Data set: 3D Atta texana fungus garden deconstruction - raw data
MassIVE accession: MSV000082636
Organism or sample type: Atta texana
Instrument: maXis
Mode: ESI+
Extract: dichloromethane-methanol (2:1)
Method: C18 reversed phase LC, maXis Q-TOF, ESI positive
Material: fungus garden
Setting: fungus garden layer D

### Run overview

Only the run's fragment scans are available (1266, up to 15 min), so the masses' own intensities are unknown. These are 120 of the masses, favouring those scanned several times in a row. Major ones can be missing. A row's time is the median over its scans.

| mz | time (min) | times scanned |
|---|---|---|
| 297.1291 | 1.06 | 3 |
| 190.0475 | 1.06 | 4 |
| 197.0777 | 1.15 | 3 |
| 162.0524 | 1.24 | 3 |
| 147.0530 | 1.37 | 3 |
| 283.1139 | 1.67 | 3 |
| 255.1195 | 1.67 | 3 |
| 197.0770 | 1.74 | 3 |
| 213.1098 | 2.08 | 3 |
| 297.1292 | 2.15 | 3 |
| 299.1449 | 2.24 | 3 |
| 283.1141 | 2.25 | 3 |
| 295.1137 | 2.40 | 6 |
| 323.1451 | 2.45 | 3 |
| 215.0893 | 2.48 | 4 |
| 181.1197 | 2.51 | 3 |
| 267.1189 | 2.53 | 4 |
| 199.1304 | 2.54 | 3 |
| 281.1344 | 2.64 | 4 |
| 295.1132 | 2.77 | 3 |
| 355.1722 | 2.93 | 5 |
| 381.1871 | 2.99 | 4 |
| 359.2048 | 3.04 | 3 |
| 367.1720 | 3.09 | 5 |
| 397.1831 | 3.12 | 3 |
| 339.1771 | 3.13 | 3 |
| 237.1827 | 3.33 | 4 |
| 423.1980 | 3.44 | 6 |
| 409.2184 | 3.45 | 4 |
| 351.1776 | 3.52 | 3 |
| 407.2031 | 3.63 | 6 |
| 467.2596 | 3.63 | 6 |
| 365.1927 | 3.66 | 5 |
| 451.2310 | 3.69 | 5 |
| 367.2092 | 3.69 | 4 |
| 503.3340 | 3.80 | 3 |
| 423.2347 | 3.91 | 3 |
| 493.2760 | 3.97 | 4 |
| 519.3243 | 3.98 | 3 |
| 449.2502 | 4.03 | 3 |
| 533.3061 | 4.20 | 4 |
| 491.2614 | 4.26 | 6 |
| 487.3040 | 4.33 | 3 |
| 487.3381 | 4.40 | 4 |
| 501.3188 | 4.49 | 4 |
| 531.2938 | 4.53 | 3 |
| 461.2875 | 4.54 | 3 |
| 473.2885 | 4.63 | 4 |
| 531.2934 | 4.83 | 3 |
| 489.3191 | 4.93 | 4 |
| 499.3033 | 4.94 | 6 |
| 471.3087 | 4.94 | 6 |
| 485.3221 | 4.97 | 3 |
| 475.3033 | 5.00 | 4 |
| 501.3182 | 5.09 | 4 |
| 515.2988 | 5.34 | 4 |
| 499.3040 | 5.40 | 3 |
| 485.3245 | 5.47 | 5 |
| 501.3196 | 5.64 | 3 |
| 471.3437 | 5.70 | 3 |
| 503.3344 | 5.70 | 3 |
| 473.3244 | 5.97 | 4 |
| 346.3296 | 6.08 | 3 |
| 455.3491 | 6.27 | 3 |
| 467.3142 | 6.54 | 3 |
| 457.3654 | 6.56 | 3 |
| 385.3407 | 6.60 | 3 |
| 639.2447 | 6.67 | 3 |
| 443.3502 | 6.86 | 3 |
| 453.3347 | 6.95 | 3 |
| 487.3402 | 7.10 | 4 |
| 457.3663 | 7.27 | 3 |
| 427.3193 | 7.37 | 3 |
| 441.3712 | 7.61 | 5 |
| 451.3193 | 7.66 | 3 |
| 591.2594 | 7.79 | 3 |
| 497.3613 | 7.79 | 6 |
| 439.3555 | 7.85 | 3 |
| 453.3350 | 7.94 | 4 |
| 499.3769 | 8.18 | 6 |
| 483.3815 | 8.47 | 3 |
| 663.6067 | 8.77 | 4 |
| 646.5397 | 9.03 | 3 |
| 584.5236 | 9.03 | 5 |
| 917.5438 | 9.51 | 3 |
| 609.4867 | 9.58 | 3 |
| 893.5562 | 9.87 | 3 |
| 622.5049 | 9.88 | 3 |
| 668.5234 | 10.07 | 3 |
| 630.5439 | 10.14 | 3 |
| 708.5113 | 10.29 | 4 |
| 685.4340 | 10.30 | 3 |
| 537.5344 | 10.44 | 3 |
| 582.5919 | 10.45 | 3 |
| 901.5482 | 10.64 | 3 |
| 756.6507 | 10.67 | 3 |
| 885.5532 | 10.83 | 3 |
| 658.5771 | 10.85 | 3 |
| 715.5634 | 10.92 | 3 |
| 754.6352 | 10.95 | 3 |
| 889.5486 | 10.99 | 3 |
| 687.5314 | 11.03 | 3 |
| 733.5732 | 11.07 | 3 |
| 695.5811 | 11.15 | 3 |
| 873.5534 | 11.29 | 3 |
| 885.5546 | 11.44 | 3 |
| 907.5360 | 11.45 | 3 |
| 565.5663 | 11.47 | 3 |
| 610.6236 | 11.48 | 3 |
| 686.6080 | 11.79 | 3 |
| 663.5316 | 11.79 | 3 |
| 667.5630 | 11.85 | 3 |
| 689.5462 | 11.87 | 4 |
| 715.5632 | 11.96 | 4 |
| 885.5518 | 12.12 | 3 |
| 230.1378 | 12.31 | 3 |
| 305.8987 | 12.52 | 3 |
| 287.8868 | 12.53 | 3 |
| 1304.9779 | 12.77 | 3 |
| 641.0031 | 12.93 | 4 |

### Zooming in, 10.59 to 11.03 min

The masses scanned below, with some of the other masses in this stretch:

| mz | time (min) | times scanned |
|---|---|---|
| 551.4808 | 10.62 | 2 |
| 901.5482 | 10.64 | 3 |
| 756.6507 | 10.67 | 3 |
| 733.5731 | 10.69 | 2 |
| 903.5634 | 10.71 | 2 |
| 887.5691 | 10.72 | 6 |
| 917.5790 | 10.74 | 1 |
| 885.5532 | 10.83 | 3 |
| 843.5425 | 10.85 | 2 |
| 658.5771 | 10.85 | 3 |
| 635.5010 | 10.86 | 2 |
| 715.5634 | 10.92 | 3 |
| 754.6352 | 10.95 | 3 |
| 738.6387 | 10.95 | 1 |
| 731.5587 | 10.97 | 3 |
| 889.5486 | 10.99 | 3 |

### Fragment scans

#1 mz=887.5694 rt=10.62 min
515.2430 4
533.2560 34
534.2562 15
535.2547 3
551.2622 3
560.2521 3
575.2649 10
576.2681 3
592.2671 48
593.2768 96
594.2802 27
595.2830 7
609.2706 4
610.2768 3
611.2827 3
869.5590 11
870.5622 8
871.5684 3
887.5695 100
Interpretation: Likely formula C55H74N4O6 ([M+H]+, ion C55H75N4O6+). Class: Tetrapyrroles and derivatives.
Peak formulas, by exact mass: 887.5695 = precursor; 869.5590 = C55H73N4O5+ (H2O lost); 593.2768 = C35H37N4O5+; 592.2671 = C37H38NO6+; 575.2649 = C35H35N4O4+; 533.2560 = C33H33N4O3+

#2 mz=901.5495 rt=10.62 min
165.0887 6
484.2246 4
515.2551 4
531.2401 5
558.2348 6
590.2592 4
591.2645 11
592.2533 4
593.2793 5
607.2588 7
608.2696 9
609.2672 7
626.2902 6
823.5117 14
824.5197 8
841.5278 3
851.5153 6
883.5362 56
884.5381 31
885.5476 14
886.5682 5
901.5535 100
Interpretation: Tentative composition C47H81O16+.
Peak formulas, by exact mass: 901.5535 = precursor; 883.5362 = C47H79O15+ (H2O lost); 851.5153 = C46H75O14+; 841.5278 = C45H77O14+ (C2H4O2 lost); 608.2696 = C27H44O15+•; 607.2588 = C27H43O15+; 593.2793 = C27H45O14+; 591.2645 = C27H43O14+
Candidates for C47H80O16 [M+H]+, with the chance of each: Cytovaricin, CCC(O)CC1OC2(CCC1C)CC1OC(=O)C=CC(C)(O)C(O)C(C)C(O)C(OC3CC(OC)C(O)C(C)O3)C(O)C(C)(O)CCCC=CC3CC(C)COC3(O)CC(O2)C1C (0.38); something else (0.62)

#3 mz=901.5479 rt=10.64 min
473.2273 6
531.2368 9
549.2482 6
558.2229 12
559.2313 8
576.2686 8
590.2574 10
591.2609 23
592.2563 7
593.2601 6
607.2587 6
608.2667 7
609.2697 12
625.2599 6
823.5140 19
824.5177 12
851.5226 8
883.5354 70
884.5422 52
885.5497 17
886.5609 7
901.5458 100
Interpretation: Tentative composition C55H73N4O7+. This scan alone may not settle the call.
Peak formulas, by exact mass: 901.5458 = precursor; 884.5422 = C55H72N4O6+•; 883.5354 = C55H71N4O6+ (H2O lost); 824.5177 = C50H70N3O7+ (C5H3N lost); 823.5140 = C53H67N4O4+ (C2H6O3 lost); 609.2697 = C35H37N4O6+; 608.2667 = C37H38NO7+; 592.2563 = C36H36N2O6+•; 591.2609 = C35H35N4O5+; 576.2686 = C32H38N3O7+; 558.2229 = C31H32N3O7+; 549.2482 = C33H33N4O4+

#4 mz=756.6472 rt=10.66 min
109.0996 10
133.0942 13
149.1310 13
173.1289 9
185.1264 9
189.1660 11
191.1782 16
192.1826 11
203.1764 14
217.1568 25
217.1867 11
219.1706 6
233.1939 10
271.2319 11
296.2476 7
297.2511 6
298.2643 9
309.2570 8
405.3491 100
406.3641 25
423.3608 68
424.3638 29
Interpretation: Tentative composition C48H86NO5+.

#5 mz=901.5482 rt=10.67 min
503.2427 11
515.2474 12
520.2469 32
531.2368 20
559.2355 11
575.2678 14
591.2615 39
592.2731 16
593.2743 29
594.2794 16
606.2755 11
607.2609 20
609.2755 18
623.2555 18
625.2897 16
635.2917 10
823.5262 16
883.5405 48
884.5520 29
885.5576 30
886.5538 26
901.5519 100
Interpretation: Tentative composition C55H73N4O7+. This scan alone may not settle the call.
Peak formulas, by exact mass: 901.5519 = precursor; 883.5405 = C55H71N4O6+ (H2O lost); 823.5262 = C51H71N2O7+ (C4H2N2 lost); 625.2897 = C37H41N2O7+; 593.2743 = C35H37N4O5+; 591.2615 = C35H35N4O5+; 575.2678 = C35H35N4O4+; 559.2355 = C34H31N4O4+; 520.2469 = C34H34NO4+; 515.2474 = C26H35N4O7+

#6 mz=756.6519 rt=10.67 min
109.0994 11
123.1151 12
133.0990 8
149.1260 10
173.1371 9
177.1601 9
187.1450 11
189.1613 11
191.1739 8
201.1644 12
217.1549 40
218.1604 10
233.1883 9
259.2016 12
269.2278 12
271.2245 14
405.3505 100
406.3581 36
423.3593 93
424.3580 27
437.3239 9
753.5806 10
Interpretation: Tentative composition C48H86NO5+. This scan alone may not settle the call.

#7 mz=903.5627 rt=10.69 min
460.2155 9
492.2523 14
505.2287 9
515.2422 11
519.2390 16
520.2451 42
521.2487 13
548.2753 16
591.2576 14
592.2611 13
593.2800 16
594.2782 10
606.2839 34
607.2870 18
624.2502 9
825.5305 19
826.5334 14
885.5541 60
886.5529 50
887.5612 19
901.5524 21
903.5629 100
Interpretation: Likely formula C55H74N4O7 ([M+H]+, ion C55H75N4O7+). This scan alone may not settle the call.
Peak formulas, by exact mass: 903.5629 = precursor; 885.5541 = C55H73N4O6+ (H2O lost); 826.5334 = C50H72N3O7+ (C5H3N lost); 825.5305 = C53H69N4O4+ (C2H6O3 lost); 606.2839 = C38H40NO6+; 591.2576 = C35H35N4O5+; 548.2753 = C31H38N3O6+; 492.2523 = C33H34NO3+; 460.2155 = C31H28N2O2+•

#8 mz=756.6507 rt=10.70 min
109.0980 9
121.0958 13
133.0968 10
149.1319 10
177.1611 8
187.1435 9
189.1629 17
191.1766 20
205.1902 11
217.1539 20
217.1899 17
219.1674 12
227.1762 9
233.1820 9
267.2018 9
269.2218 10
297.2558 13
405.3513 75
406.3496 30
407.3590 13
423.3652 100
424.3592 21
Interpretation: Tentative composition C48H86NO5+. This scan alone may not settle the call.

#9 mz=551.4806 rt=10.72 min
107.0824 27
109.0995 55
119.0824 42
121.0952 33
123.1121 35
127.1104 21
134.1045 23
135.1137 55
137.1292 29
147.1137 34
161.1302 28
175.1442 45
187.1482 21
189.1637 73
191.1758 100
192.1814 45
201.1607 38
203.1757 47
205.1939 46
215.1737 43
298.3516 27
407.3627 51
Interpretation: Tentative composition C38H63O2+. Much of the strong signal is not assigned to this ion.

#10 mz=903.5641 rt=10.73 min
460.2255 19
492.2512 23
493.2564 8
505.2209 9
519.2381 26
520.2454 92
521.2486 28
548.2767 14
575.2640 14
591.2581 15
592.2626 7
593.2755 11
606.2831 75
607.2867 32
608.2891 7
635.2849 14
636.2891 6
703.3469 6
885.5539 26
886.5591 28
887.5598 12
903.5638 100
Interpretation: Tentative composition C55H75N4O7+. This scan alone may not settle the call.
Peak formulas, by exact mass: 903.5638 = precursor; 886.5591 = C55H74N4O6+•; 885.5539 = C55H73N4O6+ (H2O lost); 703.3469 = C42H47N4O6+; 635.2849 = C37H39N4O6+; 606.2831 = C38H40NO6+; 593.2755 = C35H37N4O5+; 591.2581 = C35H35N4O5+; 575.2640 = C35H35N4O4+; 460.2255 = C32H30NO2+

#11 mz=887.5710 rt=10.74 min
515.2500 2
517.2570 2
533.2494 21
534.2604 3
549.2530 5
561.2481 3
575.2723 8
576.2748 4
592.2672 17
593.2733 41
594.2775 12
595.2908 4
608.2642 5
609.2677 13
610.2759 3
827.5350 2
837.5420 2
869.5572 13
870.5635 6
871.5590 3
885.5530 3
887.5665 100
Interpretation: Tentative composition C55H75N4O6+. This scan alone may not settle the call.
Peak formulas, by exact mass: 887.5665 = precursor; 869.5572 = C55H73N4O5+ (H2O lost); 609.2677 = C35H37N4O6+; 608.2642 = C35H36N4O6+•; 595.2908 = C35H39N4O5+; 593.2733 = C35H37N4O5+; 592.2672 = C37H38NO6+; 561.2481 = C34H33N4O4+; 549.2530 = C35H35NO5+•; 534.2604 = C30H36N3O6+; 533.2494 = C30H35N3O6+•
Candidates for C55H74N4O6 [M+H]+, with the chance of each: Bacteriochlorophyll B, CC=C1c2cc3[nH]c4c(c3C)C(=O)C(C(=O)OC)c4c3nc(cc4[nH]c(cc(n2)C1C)c(C(C)=O)c4C)C(C)C3CCC(=O)OCC=C(C)CCCC(C)CCCC(C)CCCC(C)C (0.12); C=Cc1c(=CO)c2cc3nc(c4c5nc(cc6[nH]c(cc1[nH]2)c(C)c6CC)=C(C)C5=C(O)C4C(=O)OC)C(CCC(=O)OCC=C(C)CCCC(C)CCCC(C)CCCC(C)C)C3C (0.03); C=Cc1c2[nH]c(c1C)C=C1NC(=C3c4[nH]c(c(C)c4C(=O)C3C(=O)OC)C=c3[nH]c(c(C=O)c3CC)=C2)C(CCC(=O)OCC=C(C)CCCC(C)CCCC(C)CCCC(C)C)C1C (0.03); something else (0.82)

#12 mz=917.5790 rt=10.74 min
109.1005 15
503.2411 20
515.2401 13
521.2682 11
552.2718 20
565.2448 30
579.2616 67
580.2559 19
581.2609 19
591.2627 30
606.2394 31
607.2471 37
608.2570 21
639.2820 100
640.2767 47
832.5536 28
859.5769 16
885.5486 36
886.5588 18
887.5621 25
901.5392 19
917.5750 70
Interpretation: Low-mass fragments fit 109.1005 C8H13+.

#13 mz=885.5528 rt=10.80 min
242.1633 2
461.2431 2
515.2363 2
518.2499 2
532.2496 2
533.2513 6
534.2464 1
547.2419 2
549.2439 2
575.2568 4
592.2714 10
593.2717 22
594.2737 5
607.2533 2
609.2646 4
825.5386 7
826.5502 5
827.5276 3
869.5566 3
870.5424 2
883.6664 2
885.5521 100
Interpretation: Tentative composition C55H73N4O6+.

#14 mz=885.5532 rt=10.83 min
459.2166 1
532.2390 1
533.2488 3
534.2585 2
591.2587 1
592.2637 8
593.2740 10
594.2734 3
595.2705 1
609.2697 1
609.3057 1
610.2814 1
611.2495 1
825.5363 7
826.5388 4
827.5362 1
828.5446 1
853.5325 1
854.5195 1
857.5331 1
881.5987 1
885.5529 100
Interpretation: Tentative composition C55H73N4O6+. This scan alone may not settle the call.

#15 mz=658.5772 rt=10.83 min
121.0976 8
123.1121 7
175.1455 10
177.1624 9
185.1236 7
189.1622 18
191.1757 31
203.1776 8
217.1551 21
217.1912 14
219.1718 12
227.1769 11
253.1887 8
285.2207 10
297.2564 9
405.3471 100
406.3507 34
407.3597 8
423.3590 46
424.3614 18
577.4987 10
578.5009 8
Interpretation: Tentative composition C42H76NO4+. This scan alone may not settle the call. Much of the strong signal is not assigned to this ion.

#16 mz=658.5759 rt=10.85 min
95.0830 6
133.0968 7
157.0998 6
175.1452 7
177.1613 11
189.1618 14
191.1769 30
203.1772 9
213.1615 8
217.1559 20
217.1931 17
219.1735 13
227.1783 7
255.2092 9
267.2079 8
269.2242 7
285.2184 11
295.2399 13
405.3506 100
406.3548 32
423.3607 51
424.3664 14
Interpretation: Tentative composition C42H76NO4+. This scan alone may not settle the call. Much of the strong signal is not assigned to this ion.

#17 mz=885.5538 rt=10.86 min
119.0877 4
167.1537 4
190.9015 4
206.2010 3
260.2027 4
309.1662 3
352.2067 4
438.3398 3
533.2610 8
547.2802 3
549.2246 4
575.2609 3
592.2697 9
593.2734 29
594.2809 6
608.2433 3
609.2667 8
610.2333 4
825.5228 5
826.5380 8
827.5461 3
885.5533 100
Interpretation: Tentative composition C55H73N4O6+. This scan alone may not settle the call.
Peak formulas, by exact mass: 885.5533 = precursor; 827.5461 = C53H71N4O4+ (C2H2O2 lost); 825.5228 = C54H69N2O5+ (CH4N2O lost); 594.2809 = C35H38N4O5+•; 593.2734 = C35H37N4O5+; 592.2697 = C37H38NO6+; 549.2246 = C35H33O6+; 547.2802 = C32H39N2O6+; 352.2067 = C26H26N+; 167.1537 = C10H19N2+

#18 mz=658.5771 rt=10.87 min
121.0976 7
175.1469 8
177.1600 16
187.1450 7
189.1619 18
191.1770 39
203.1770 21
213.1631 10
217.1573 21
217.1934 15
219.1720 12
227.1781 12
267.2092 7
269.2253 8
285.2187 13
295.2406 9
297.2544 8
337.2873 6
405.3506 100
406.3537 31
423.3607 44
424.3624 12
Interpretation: Tentative composition C42H76NO4+. This scan alone may not settle the call. Much of the strong signal is not assigned to this ion.

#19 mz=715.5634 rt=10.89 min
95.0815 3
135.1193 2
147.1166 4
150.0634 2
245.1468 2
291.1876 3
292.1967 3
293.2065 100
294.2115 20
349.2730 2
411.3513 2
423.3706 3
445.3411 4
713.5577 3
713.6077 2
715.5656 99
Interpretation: Tentative composition C46H76NaO4+. This scan alone may not settle the call.

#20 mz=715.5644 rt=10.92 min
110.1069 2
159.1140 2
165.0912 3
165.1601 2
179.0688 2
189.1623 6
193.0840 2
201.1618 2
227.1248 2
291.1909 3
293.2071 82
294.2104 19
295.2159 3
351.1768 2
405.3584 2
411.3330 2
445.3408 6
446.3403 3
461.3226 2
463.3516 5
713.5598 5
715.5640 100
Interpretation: Tentative composition C46H76NaO4+. This scan alone may not settle the call.
Peak formulas, by exact mass: 293.2071 = C16H30NaO3+

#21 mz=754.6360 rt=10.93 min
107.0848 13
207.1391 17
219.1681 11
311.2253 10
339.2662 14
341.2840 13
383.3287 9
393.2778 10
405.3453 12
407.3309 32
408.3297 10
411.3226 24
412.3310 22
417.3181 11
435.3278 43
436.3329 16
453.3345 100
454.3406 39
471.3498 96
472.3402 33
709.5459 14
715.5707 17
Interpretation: Tentative composition C48H84NO5+. This scan alone may not settle the call.

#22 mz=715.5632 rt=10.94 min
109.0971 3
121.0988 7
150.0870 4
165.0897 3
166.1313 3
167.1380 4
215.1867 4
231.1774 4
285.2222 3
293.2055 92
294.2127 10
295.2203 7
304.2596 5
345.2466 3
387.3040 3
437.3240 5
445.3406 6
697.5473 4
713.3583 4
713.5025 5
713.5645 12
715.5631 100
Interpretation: Tentative composition C46H76NaO4+. This scan alone may not settle the call. Much of the strong signal is not assigned to this ion.

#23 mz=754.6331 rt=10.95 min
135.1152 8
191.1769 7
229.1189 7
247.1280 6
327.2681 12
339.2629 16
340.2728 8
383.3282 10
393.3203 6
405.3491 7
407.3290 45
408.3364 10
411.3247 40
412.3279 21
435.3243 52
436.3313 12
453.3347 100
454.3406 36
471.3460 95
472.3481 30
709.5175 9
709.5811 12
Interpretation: Likely formula C48H80O5 ([M+NH4]+, ion C48H84NO5+).
Peak formulas, by exact mass: 471.3460 = C30H47O4+; 453.3347 = C30H45O3+; 436.3313 = C30H44O2+•; 411.3247 = C28H43O2+; 407.3290 = C29H43O+; 405.3491 = C30H45+; 327.2681 = C23H35O+
Candidates for C48H80O5 [M+NH4]+, with the chance of each: CCCCCCCCCCCCCCCCCC(=O)OC1CCC2(C)C(CCC3(C)C2C(=O)C=C2C4CC(C)(C(=O)O)CCC4(C)CCC23C)C1(C)C (0.23); something else (0.77)

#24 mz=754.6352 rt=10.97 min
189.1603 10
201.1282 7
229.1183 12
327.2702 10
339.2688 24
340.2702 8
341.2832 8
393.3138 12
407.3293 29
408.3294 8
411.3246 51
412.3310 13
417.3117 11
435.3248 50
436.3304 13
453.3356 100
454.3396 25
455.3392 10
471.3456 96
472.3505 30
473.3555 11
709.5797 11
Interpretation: Likely formula C48H80O5 ([M+NH4]+, ion C48H84NO5+).
Peak formulas, by exact mass: 471.3456 = C30H47O4+; 453.3356 = C30H45O3+; 411.3246 = C28H43O2+; 407.3293 = C29H43O+; 393.3138 = C28H41O+; 341.2832 = C24H37O+; 339.2688 = C24H35O+; 201.1282 = C14H17O+
Candidates for C48H80O5 [M+NH4]+, with the chance of each: CCCCCCCCCCCCCCCCCC(=O)OC1CCC2(C)C(CCC3(C)C2C(=O)C=C2C4CC(C)(C(=O)O)CCC4(C)CCC23C)C1(C)C (0.23); something else (0.77)

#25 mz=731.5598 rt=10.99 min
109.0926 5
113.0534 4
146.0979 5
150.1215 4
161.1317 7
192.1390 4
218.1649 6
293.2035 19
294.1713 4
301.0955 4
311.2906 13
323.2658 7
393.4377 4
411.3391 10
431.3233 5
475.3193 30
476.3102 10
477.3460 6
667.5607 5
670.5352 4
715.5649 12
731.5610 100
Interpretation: Low-mass fragments fit 161.1317 C12H17+.

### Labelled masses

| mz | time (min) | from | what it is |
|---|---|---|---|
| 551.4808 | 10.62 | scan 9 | tentatively C38H63O2+ (the spectrum may be mixed) |
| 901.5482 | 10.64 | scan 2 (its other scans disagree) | tentatively C47H81O16+ |
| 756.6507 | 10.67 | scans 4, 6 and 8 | tentatively C48H86NO5+ |
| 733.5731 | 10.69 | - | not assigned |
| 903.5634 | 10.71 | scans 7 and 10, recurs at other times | probably C55H74N4O7 [M+H]+ (perhaps background, or a peak's tail) |
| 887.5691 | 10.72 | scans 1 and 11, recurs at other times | probably C55H74N4O6 [M+H]+ (perhaps background, or a peak's tail) |
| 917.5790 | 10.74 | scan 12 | not assigned |
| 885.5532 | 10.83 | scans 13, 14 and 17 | tentatively C55H73N4O6+ |
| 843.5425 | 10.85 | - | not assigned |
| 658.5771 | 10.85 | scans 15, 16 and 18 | tentatively C42H76NO4+ (the spectrum may be mixed) |
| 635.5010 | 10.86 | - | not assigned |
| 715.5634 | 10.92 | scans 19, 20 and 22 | tentatively C46H76NaO4+ |
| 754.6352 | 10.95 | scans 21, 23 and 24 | probably C48H80O5 [M+NH4]+ |
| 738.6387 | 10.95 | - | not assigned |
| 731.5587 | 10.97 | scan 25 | not assigned |
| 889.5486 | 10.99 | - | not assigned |